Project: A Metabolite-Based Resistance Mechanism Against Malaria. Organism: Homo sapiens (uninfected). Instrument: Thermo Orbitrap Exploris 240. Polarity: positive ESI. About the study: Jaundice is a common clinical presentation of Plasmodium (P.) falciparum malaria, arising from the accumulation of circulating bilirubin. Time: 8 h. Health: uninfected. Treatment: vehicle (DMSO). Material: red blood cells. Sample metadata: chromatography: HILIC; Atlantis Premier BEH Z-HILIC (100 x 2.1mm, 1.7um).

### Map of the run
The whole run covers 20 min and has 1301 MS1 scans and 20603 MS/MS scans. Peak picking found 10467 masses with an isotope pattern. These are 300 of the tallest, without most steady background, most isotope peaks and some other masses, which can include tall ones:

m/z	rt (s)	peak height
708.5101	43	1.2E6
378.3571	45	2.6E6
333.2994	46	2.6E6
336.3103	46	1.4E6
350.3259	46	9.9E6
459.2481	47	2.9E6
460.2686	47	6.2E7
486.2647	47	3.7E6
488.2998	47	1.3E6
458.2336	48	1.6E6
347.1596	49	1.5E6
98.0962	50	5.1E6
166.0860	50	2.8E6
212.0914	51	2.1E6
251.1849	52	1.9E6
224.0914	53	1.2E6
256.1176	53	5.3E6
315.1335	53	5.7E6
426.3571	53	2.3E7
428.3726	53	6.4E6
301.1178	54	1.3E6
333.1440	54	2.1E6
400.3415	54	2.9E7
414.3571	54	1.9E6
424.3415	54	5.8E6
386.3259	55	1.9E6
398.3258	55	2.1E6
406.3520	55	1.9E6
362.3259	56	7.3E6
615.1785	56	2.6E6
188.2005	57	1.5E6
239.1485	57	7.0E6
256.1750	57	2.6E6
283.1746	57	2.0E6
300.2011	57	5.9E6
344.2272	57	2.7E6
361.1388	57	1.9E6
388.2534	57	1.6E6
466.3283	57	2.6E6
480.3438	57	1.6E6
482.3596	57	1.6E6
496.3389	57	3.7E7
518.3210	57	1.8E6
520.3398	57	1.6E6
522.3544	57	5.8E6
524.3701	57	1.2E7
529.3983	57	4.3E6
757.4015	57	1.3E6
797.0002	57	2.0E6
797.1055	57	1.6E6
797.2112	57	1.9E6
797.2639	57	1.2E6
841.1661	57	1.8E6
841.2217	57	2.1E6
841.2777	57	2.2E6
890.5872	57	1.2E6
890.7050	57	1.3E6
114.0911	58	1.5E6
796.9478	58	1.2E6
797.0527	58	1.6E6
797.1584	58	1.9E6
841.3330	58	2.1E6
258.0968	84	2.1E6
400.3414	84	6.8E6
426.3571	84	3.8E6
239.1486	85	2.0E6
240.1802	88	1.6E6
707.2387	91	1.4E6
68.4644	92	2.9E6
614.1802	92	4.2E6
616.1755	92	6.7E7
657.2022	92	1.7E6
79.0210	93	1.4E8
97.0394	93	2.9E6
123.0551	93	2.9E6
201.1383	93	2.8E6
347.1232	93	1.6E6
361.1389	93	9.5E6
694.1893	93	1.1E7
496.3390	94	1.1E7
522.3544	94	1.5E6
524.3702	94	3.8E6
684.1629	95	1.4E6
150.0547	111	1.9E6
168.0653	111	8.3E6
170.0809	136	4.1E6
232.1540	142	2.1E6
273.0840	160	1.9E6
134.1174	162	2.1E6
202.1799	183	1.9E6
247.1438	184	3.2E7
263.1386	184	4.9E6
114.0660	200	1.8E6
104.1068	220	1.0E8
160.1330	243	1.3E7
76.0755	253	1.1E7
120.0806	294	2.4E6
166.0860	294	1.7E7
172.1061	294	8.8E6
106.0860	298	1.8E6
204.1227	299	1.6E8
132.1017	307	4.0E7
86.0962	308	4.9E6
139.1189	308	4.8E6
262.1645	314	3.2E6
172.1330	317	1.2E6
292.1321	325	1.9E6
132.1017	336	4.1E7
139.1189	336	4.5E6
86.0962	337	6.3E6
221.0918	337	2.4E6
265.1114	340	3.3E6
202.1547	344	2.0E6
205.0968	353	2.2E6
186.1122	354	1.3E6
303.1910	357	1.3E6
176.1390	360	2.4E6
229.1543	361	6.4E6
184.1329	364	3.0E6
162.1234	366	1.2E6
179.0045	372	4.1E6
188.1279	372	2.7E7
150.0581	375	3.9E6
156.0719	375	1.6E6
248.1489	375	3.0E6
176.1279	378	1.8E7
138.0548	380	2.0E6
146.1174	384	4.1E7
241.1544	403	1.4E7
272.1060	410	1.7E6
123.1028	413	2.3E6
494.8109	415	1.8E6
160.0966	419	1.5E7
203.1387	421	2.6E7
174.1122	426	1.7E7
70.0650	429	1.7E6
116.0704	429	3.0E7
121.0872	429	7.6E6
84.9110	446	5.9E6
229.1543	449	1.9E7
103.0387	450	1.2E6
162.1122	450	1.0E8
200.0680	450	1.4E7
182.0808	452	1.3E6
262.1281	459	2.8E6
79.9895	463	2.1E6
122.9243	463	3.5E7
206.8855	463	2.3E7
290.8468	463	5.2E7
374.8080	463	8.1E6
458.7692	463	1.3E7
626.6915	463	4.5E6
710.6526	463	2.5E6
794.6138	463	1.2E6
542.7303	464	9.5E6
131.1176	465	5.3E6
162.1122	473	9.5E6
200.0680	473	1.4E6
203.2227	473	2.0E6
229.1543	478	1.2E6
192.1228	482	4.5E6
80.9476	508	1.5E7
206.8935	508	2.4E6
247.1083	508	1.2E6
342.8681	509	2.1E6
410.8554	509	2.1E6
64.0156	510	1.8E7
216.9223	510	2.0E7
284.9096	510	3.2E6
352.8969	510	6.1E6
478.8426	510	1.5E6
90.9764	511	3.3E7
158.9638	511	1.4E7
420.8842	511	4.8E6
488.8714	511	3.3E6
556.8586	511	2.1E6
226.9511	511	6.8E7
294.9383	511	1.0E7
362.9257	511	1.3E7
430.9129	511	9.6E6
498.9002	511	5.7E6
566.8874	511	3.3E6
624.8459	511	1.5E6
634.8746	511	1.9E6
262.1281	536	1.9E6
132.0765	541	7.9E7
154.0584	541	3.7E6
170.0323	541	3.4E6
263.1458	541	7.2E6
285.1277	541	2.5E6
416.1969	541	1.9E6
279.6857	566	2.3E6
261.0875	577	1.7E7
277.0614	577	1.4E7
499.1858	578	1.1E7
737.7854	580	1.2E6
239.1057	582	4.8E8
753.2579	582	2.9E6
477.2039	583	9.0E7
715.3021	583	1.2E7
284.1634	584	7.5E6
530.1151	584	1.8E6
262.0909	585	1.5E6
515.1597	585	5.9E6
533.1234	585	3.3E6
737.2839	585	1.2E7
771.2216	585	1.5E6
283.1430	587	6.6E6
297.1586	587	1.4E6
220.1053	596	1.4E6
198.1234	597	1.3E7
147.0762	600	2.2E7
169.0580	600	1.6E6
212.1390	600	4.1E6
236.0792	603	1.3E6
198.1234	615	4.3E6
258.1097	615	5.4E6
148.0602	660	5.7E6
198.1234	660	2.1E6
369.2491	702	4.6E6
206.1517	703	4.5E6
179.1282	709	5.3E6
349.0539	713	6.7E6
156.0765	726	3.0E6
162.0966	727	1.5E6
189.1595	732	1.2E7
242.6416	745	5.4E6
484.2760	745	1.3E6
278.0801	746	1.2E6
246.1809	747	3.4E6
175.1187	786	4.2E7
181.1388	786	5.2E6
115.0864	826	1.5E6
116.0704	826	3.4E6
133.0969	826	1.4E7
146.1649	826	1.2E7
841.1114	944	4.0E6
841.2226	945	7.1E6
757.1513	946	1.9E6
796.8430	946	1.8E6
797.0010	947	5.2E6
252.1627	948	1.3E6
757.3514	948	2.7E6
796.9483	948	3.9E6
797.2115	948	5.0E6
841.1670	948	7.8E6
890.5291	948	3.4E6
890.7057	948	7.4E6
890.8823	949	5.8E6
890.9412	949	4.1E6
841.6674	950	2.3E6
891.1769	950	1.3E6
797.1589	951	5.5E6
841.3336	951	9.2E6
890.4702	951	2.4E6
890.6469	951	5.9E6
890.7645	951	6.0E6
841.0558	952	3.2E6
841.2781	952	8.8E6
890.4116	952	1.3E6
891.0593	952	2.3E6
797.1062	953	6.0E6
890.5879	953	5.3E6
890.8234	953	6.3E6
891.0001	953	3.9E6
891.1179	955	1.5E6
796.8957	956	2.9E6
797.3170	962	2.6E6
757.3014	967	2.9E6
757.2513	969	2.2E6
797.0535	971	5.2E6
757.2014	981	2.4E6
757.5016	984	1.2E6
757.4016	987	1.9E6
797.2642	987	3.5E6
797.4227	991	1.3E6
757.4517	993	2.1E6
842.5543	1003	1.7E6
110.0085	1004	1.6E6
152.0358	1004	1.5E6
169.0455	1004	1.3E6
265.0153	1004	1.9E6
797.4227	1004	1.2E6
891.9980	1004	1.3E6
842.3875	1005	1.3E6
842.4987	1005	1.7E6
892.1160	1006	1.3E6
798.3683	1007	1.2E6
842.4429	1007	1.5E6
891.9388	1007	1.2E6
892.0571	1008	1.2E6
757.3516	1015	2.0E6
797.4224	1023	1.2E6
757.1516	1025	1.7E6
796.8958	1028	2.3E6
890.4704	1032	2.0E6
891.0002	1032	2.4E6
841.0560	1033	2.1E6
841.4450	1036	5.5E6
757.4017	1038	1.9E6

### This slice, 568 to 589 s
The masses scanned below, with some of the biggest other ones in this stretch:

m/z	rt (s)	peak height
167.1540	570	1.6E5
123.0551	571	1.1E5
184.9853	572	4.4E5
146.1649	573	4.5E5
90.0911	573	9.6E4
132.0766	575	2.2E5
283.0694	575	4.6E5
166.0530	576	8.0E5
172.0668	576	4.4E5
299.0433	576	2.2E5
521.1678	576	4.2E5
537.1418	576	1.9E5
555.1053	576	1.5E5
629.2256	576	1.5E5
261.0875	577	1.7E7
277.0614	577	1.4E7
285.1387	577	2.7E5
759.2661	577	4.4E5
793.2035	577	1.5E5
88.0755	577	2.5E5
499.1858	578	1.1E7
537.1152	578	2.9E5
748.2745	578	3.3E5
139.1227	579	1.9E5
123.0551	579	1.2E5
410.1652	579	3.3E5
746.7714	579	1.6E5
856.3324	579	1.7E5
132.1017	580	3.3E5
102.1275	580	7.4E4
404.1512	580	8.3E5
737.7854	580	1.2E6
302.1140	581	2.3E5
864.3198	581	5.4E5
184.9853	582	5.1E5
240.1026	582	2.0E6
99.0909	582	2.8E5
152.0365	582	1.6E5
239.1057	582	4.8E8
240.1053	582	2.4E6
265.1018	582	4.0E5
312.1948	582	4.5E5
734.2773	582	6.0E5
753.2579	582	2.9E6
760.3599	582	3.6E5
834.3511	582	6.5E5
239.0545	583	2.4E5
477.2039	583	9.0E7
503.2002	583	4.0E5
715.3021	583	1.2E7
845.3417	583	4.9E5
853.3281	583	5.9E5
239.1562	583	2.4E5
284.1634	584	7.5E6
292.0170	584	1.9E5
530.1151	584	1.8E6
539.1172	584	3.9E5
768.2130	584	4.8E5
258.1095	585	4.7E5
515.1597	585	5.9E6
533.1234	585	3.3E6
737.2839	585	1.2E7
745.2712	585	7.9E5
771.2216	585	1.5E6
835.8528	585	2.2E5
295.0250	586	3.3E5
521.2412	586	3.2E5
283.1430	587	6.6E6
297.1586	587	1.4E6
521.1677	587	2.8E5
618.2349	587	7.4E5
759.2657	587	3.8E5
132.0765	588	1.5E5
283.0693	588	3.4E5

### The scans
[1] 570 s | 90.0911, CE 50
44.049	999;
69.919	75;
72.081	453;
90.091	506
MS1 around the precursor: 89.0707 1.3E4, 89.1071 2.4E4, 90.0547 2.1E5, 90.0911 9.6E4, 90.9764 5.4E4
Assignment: C4H12NO+; most likely C4H11NO as [M+H]+. No structure assigned. Confidence 0.83. The spectrum may be mixed.
Peak formulas, by exact mass:
  44.049 C2H6N+
  72.081 C4H10N+
  90.091 C4H12NO+ precursor
Chance of each structure for C4H11NO [M+H]+:
  Dimethylethanolamine, CN(C)CCO: 41%
  2-(ethylamino)ethanol, CCNCCO: 6%
  not listed: 53%

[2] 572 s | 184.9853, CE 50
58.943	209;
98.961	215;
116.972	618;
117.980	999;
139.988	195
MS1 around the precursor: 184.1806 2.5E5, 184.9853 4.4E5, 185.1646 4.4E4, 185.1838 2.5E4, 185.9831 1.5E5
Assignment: Reads as inorganic or metal-containing ion. Confidence 0.80.

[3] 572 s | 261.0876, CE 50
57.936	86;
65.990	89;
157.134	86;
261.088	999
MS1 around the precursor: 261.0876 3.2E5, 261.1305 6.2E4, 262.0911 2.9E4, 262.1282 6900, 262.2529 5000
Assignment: The ion is C8H18N2NaO4S+. A better scan would help confirm this.

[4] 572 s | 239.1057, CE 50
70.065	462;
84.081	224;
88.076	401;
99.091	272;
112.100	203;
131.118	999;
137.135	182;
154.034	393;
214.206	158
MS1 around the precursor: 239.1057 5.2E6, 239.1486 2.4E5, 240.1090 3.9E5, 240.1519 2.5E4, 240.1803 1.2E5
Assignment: [M+H]+ of C8H18N2O4S, probably 4-(2-Hydroxyethyl)-1-piperazineethanesulfonic acid, O=S(=O)(O)CCN1CCN(CCO)CC1. Confidence 0.80.
Peak formulas, by exact mass:
  70.065 C4H8N+
  84.081 C5H10N+
  88.076 C4H10NO+
  99.091 C5H11N2+
  131.118 C6H15N2O+ from *N1CCN(CCO)CC1
Chance of each structure for C8H18N2O4S [M+H]+:
  4-(2-Hydroxyethyl)-1-piperazineethanesulfonic acid, O=S(=O)(O)CCN1CCN(CCO)CC1: 80%
  not listed: 20%

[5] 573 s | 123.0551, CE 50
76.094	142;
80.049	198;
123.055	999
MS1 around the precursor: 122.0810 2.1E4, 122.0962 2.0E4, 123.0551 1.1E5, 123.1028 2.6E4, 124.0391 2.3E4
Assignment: C6H7N2O+; most likely C6H6N2O as [M+H]+. No structure assigned. A better scan would help confirm this. Confidence 0.81.
Peak formulas, by exact mass:
  80.049 C5H6N+
  123.055 C6H7N2O+ precursor
Chance of each structure for C6H6N2O [M+H]+:
  Nicotinamide, NC(=O)c1cccnc1: 39%
  4H-pyrrolo[1,2-e][1,2,5]oxadiazine, C1=NOc2cccn2C1: 12%
  Isonicotinamide, NC(=O)c1ccncc1: 8%
  not listed: 41%

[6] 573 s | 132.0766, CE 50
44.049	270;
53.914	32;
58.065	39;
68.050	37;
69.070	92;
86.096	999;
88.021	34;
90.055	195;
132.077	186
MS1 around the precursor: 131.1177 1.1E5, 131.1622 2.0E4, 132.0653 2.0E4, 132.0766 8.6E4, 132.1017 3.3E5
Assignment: The ion is C4H10N3O2+. Much of the strong signal is not assigned to this ion. The spectrum may be mixed.

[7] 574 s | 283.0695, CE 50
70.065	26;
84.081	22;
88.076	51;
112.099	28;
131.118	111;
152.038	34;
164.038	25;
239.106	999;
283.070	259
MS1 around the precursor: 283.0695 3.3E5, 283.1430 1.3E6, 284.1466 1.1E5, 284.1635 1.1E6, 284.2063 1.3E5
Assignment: Elutes with scan 3, and together they fit one molecule, C8H18N2O4S, as [M+Na]+ there and [M+2Na-H]+ here. Going by this scan only: Fragments with one fitting formula: 131.118 C6H15N2O+, 88.076 C4H10NO+. Formula: undetermined. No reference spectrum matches. The spectrum may be mixed.

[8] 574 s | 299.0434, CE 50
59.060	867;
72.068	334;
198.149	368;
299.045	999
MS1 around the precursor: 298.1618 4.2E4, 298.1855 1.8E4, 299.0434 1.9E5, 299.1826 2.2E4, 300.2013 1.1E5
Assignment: The ion is C8H17KN2NaO4S+. This ion alone may not settle the call. Confidence 0.96.
Peak formulas, by exact mass:
  59.060 C2H7N2+
  299.045 C8H17KN2NaO4S+ precursor

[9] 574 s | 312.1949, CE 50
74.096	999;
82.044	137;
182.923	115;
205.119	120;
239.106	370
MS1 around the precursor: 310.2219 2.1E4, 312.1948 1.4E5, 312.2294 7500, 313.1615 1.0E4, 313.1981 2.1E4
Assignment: Best ion formula, uncertain: C20H26NO2+. A better scan would help confirm this. Confidence 0.88.
Peak formulas, by exact mass:
  74.096 C4H12N+
  239.106 C16H15O2+
Chance of each structure for C20H25NO2 [M+H]+:
  4-(diethylamino)-2,2-diphenylbutanoic acid, CCN(CC)CCC(C(=O)O)(c1ccccc1)c1ccccc1: 12%
  not listed: 88%

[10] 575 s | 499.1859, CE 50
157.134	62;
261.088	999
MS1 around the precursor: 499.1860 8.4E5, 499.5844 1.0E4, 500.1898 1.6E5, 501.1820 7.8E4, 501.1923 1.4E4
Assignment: Elutes with scan 3, and together they fit one molecule, C8H18N2O4S, as [M+Na]+ there and [2M+Na]+ here. So this ion is probably C16H36N4NaO8S2+.
Peak formulas, by exact mass:
  157.134 C8H17N2O+

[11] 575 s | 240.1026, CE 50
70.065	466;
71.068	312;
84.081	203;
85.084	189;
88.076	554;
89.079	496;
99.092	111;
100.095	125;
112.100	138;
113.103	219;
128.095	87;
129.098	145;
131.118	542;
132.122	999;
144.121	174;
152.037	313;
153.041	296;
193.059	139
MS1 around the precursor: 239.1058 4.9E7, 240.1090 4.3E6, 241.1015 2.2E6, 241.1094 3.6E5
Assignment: Fragments with one fitting formula: 131.118 C6H15N2O+, 88.076 C4H10NO+, 84.081 C5H10N+, 70.065 C4H8N+. Commonly read as 84.081 (lysine or pipecolate immonium), 70.065 (proline immonium), though other structures fit. Formula: undetermined. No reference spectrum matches. The spectrum may be mixed.

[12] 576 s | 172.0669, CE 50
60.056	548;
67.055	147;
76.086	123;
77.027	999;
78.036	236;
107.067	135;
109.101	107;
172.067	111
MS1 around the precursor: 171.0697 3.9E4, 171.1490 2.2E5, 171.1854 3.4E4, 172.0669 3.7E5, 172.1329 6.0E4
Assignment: Fragments with one fitting formula: 109.101 C8H13+. Formula: undetermined. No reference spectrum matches.

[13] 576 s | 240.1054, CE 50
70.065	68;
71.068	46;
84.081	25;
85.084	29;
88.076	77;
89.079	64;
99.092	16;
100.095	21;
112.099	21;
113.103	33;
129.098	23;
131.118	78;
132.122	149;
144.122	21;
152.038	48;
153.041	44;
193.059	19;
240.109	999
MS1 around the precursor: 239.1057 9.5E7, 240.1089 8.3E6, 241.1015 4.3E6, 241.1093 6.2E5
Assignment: Fragments with one fitting formula: 88.076 C4H10NO+, 84.081 C5H10N+, 70.065 C4H8N+. Commonly read as 84.081 (lysine or pipecolate immonium), 70.065 (proline immonium), though other structures fit. Formula: undetermined. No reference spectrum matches. The spectrum may be mixed.

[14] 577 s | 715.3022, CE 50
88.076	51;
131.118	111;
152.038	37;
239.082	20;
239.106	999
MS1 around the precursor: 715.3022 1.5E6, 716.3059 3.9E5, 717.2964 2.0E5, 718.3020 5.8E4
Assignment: Fragments with one fitting formula: 131.118 C6H15N2O+, 88.076 C4H10NO+. Formula: undetermined. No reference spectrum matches.

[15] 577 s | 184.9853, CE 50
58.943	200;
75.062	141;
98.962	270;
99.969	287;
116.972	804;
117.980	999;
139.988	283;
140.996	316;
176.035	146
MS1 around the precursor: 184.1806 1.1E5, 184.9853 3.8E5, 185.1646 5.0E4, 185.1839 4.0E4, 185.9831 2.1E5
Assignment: Reads as inorganic or metal-containing ion. Confidence 0.80.

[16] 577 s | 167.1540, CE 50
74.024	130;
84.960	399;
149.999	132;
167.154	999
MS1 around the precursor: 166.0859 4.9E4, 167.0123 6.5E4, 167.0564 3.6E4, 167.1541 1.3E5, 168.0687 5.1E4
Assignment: Best ion formula, uncertain: C10H19N2+.

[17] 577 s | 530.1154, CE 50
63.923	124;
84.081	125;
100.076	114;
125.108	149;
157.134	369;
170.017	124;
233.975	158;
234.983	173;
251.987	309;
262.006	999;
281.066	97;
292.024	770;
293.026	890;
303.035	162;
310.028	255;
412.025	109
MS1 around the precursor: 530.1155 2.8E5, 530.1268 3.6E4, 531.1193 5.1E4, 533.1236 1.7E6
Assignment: Fragments with one fitting formula: 157.134 C8H17N2O+, 100.076 C5H10NO+, 84.081 C5H10N+. Formula: undetermined. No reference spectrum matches.

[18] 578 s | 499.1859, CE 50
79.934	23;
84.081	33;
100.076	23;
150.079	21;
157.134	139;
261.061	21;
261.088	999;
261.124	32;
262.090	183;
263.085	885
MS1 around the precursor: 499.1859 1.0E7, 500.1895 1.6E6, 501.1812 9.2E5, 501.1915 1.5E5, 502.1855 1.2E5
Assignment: Comes out with scan 3, and the two masses fit one molecule, C8H18N2O4S, as [M+Na]+ there and [2M+Na]+ here. So this ion is probably C16H36N4NaO8S2+.
Peak formulas, by exact mass:
  157.134 C8H17N2O+

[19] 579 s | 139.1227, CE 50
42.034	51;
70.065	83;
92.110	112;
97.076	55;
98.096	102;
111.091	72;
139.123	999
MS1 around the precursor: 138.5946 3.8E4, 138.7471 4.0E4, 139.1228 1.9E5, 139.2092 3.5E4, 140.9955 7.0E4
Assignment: The ion is C8H15N2+. Confidence 1.00.
Peak formulas, by exact mass:
  42.034 C2H4N+
  70.065 C4H8N+
  97.076 C5H9N2+
  98.096 C6H12N+
  111.091 C6H11N2+
  139.123 C8H15N2+ precursor

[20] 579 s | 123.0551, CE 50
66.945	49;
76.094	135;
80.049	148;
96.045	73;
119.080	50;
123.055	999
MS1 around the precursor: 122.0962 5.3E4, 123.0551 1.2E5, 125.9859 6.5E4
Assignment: [M+H]+ of C6H6N2O; a weak lead is Isonicotinamide, NC(=O)c1ccncc1 or something close to it.

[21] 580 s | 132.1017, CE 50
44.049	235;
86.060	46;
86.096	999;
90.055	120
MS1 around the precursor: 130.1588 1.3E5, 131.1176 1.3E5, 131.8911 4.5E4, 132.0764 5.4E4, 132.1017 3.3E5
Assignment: C6H14NO2+; most likely C6H13NO2 as [M+H]+. No structure assigned. Confidence 0.96.
Peak formulas, by exact mass:
  44.049 C2H6N+
  86.060 C4H8NO+
  86.096 C5H12N+
  90.055 C3H8NO2+
Chance of each structure for C6H13NO2 [M+H]+:
  Leucine, CC(C)CC(N)C(=O)O: 34%
  not listed: 66%

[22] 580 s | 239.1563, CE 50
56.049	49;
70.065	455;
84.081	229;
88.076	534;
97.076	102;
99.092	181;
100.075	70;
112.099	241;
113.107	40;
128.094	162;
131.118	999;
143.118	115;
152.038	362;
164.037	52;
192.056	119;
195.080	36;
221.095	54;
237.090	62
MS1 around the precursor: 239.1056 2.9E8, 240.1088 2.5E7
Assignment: Fragments with one fitting formula: 99.092 C5H11N2+, 97.076 C5H9N2+, 84.081 C5H10N+, 70.065 C4H8N+. Commonly read as 84.081 (lysine or pipecolate immonium), 70.065 (proline immonium), though other structures fit. Formula: undetermined. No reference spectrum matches. The spectrum may be mixed.

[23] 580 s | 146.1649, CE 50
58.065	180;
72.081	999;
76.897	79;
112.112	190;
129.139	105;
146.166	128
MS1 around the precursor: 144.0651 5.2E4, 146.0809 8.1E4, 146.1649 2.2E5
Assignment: Likely spermidine, NCCCCNCCCN or a close isomer (C7H19N3, [M+H]+). Confidence 0.83. Class: Organonitrogen compounds.
Peak formulas, by exact mass:
  58.065 C3H8N+
  72.081 C4H10N+
  129.139 C7H17N2+
  146.166 C7H20N3+ precursor
Chance of each structure for C7H19N3 [M+H]+:
  spermidine, NCCCCNCCCN: 48%
  not listed: 52%

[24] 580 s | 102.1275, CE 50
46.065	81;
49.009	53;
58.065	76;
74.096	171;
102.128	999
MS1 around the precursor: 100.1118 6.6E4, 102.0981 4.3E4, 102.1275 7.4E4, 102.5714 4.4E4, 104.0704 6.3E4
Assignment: [M+H]+ of C6H15N, probably Triethylamine, CCN(CC)CC. Confidence 0.71. The spectrum may be mixed.
Peak formulas, by exact mass:
  46.065 C2H8N+
  58.065 C3H8N+
  74.096 C4H12N+
  102.128 C6H16N+ precursor
Chance of each structure for C6H15N [M+H]+:
  Triethylamine, CCN(CC)CC: 71%
  not listed: 29%

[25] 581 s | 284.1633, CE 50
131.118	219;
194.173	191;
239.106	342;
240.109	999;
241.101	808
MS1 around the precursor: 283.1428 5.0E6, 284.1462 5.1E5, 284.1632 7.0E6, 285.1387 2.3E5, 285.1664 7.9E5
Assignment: Losses from the precursor: C2H7N to 239.106. Fragments with one fitting formula: 131.118 C6H15N2O+. Formula: undetermined. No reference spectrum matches.

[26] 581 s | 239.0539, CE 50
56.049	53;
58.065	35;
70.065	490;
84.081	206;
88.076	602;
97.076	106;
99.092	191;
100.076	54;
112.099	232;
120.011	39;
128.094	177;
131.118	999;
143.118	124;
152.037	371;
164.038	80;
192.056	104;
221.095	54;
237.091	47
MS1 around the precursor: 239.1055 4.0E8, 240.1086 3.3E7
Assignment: Fragments with one fitting formula: 88.076 C4H10NO+, 56.049 C3H6N+. Formula: undetermined. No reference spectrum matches. The spectrum may be mixed.

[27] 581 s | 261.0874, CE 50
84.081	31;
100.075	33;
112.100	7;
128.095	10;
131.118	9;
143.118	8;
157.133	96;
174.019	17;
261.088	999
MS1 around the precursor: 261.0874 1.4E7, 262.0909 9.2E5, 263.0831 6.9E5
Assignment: 4-(2-Hydroxyethyl)-1-piperazineethanesulfonic acid, O=S(=O)(O)CCN1CCN(CCO)CC1; C8H18N2O4S, [M+Na]+. No standard was run. Confidence 0.98.
Peak formulas, by exact mass:
  84.081 C5H10N+
  100.075 C5H10NO+
  131.118 C6H15N2O+ from *N1CCN(CCO)CC1
  143.118 C7H15N2O+ from *CN1CCN(CCO)CC1
  157.133 C8H17N2O+ from *CCN1CCN(CCO)CC1
  174.019 C4H9NNaO3S+
  261.088 C8H18N2NaO4S+ precursor
Chance of each structure for C8H18N2O4S [M+Na]+:
  4-(2-Hydroxyethyl)-1-piperazineethanesulfonic acid, O=S(=O)(O)CCN1CCN(CCO)CC1: 98%
  not listed: 2%

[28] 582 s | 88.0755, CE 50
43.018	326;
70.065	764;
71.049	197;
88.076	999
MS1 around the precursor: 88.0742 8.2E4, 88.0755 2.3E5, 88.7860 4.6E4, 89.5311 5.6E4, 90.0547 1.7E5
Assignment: The ion is C4H10NO+. Possibly formed in the source. Confidence 1.00.
Peak formulas, by exact mass:
  43.018 C2H3O+
  70.065 C4H8N+
  71.049 C4H7O+
  88.076 C4H10NO+ precursor

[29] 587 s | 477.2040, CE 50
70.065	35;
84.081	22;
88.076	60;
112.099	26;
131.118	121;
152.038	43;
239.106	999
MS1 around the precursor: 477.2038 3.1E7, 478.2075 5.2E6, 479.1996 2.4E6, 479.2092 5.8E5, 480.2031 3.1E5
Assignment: This mass peaks at the same time as that of scan 4, and the two masses fit one molecule, C8H18N2O4S, as [M+H]+ there and [2M+H]+ here. That would make the ion C16H37N4O8S2+.
Peak formulas, by exact mass:
  88.076 C4H10NO+
  131.118 C6H15N2O+
  152.038 C4H10NO3S+

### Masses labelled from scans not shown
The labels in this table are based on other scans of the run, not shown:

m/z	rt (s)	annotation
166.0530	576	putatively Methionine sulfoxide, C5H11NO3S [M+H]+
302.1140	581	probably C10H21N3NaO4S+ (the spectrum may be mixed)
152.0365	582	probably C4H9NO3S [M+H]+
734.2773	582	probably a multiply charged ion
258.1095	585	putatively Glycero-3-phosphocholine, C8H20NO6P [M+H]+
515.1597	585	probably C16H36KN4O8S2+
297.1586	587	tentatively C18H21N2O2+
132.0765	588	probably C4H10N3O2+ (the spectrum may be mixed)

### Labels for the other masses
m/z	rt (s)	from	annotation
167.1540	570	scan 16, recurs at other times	tentatively C10H19N2+ (perhaps background, or a peak's tail)
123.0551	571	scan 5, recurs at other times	probably C6H6N2O [M+H]+ (perhaps background, or a peak's tail)
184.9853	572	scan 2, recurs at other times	probably an inorganic or metal-containing ion (perhaps background, or a peak's tail)
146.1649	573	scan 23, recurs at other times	likely spermidine or an isomer, C7H19N3 [M+H]+ (perhaps background, or a peak's tail)
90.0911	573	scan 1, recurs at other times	probably C4H11NO [M+H]+ (the spectrum may be mixed) (perhaps background, or a peak's tail)
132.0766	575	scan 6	probably C4H10N3O2+ (the spectrum may be mixed)
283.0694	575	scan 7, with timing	probably [M+2Na-H]+ of the molecule that gives 261.0875 (C8H18N2O4S), usually a lab contaminant
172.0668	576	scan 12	no label
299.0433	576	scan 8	probably C8H17KN2NaO4S+
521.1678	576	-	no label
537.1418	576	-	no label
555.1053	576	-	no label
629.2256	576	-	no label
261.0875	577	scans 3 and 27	4-(2-Hydroxyethyl)-1-piperazineethanesulfonic acid, C8H18N2O4S [M+Na]+, usually a lab contaminant
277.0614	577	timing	probably [M+K]+ of the molecule that gives 261.0875 (C8H18N2O4S), usually a lab contaminant
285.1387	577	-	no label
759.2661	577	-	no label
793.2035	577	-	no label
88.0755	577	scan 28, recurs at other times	C4H10NO+ (perhaps background, or a peak's tail)
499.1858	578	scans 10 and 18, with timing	probably [2M+Na]+ of the molecule that gives 261.0875 (C8H18N2O4S), usually a lab contaminant
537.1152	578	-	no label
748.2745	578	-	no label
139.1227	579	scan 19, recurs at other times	C8H15N2+ (perhaps background, or a peak's tail)
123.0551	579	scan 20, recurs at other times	tentatively Isonicotinamide or an isomer, C6H6N2O [M+H]+ (perhaps background, or a peak's tail)
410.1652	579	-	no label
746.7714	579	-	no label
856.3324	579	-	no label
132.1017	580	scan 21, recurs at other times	probably C6H13NO2 [M+H]+ (perhaps background, or a peak's tail)
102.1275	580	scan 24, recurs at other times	likely Triethylamine, C6H15N [M+H]+ (the spectrum may be mixed), usually a lab contaminant (perhaps background, or a peak's tail)
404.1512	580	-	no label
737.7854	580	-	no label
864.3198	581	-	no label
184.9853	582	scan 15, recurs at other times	probably an inorganic or metal-containing ion (perhaps background, or a peak's tail)
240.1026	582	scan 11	no label
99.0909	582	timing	probably an in-source fragment of the molecule that gives 239.1057 (C8H18N2O4S), usually a lab contaminant
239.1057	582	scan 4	likely 4-(2-Hydroxyethyl)-1-piperazineethanesulfonic acid, C8H18N2O4S [M+H]+, usually a lab contaminant
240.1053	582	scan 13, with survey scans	probably an isotope peak of 239.1057
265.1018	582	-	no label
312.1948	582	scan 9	tentatively C20H26NO2+
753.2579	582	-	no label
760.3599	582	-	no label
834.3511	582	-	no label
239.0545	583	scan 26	no label
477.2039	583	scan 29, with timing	probably [2M+H]+ of the molecule that gives 239.1057 (C8H18N2O4S), usually a lab contaminant
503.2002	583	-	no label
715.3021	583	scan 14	no label
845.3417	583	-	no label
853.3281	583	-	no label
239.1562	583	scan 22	no label
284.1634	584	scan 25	no label
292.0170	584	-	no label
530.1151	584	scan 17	no label
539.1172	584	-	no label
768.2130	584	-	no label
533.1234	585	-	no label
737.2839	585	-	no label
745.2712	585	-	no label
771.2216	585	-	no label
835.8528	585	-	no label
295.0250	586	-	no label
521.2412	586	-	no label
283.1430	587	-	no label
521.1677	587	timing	probably [M+2Na-H]+ of the molecule that gives 515.1597 (C16H36N4O8S2)
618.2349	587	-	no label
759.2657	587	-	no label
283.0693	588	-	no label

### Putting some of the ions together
- At 577 s, 4 masses probably come from one molecule, 4-(2-Hydroxyethyl)-1-piperazineethanesulfonic acid (C8H18N2O4S), usually a lab contaminant: 261.0875 [M+Na]+, 277.0614 [M+K]+, 283.0694 [M+2Na-H]+ and 499.1858 [2M+Na]+.
- At 582 s, 3 masses probably come from one molecule, likely 4-(2-Hydroxyethyl)-1-piperazineethanesulfonic acid (C8H18N2O4S), usually a lab contaminant: 239.1057 [M+H]+, 477.2039 [2M+H]+ and 99.0909 fragment.
- At 585 s, 2 masses probably come from one molecule, C16H36N4O8S2: 515.1597 [M+K]+ and 521.1677 [M+2Na-H]+.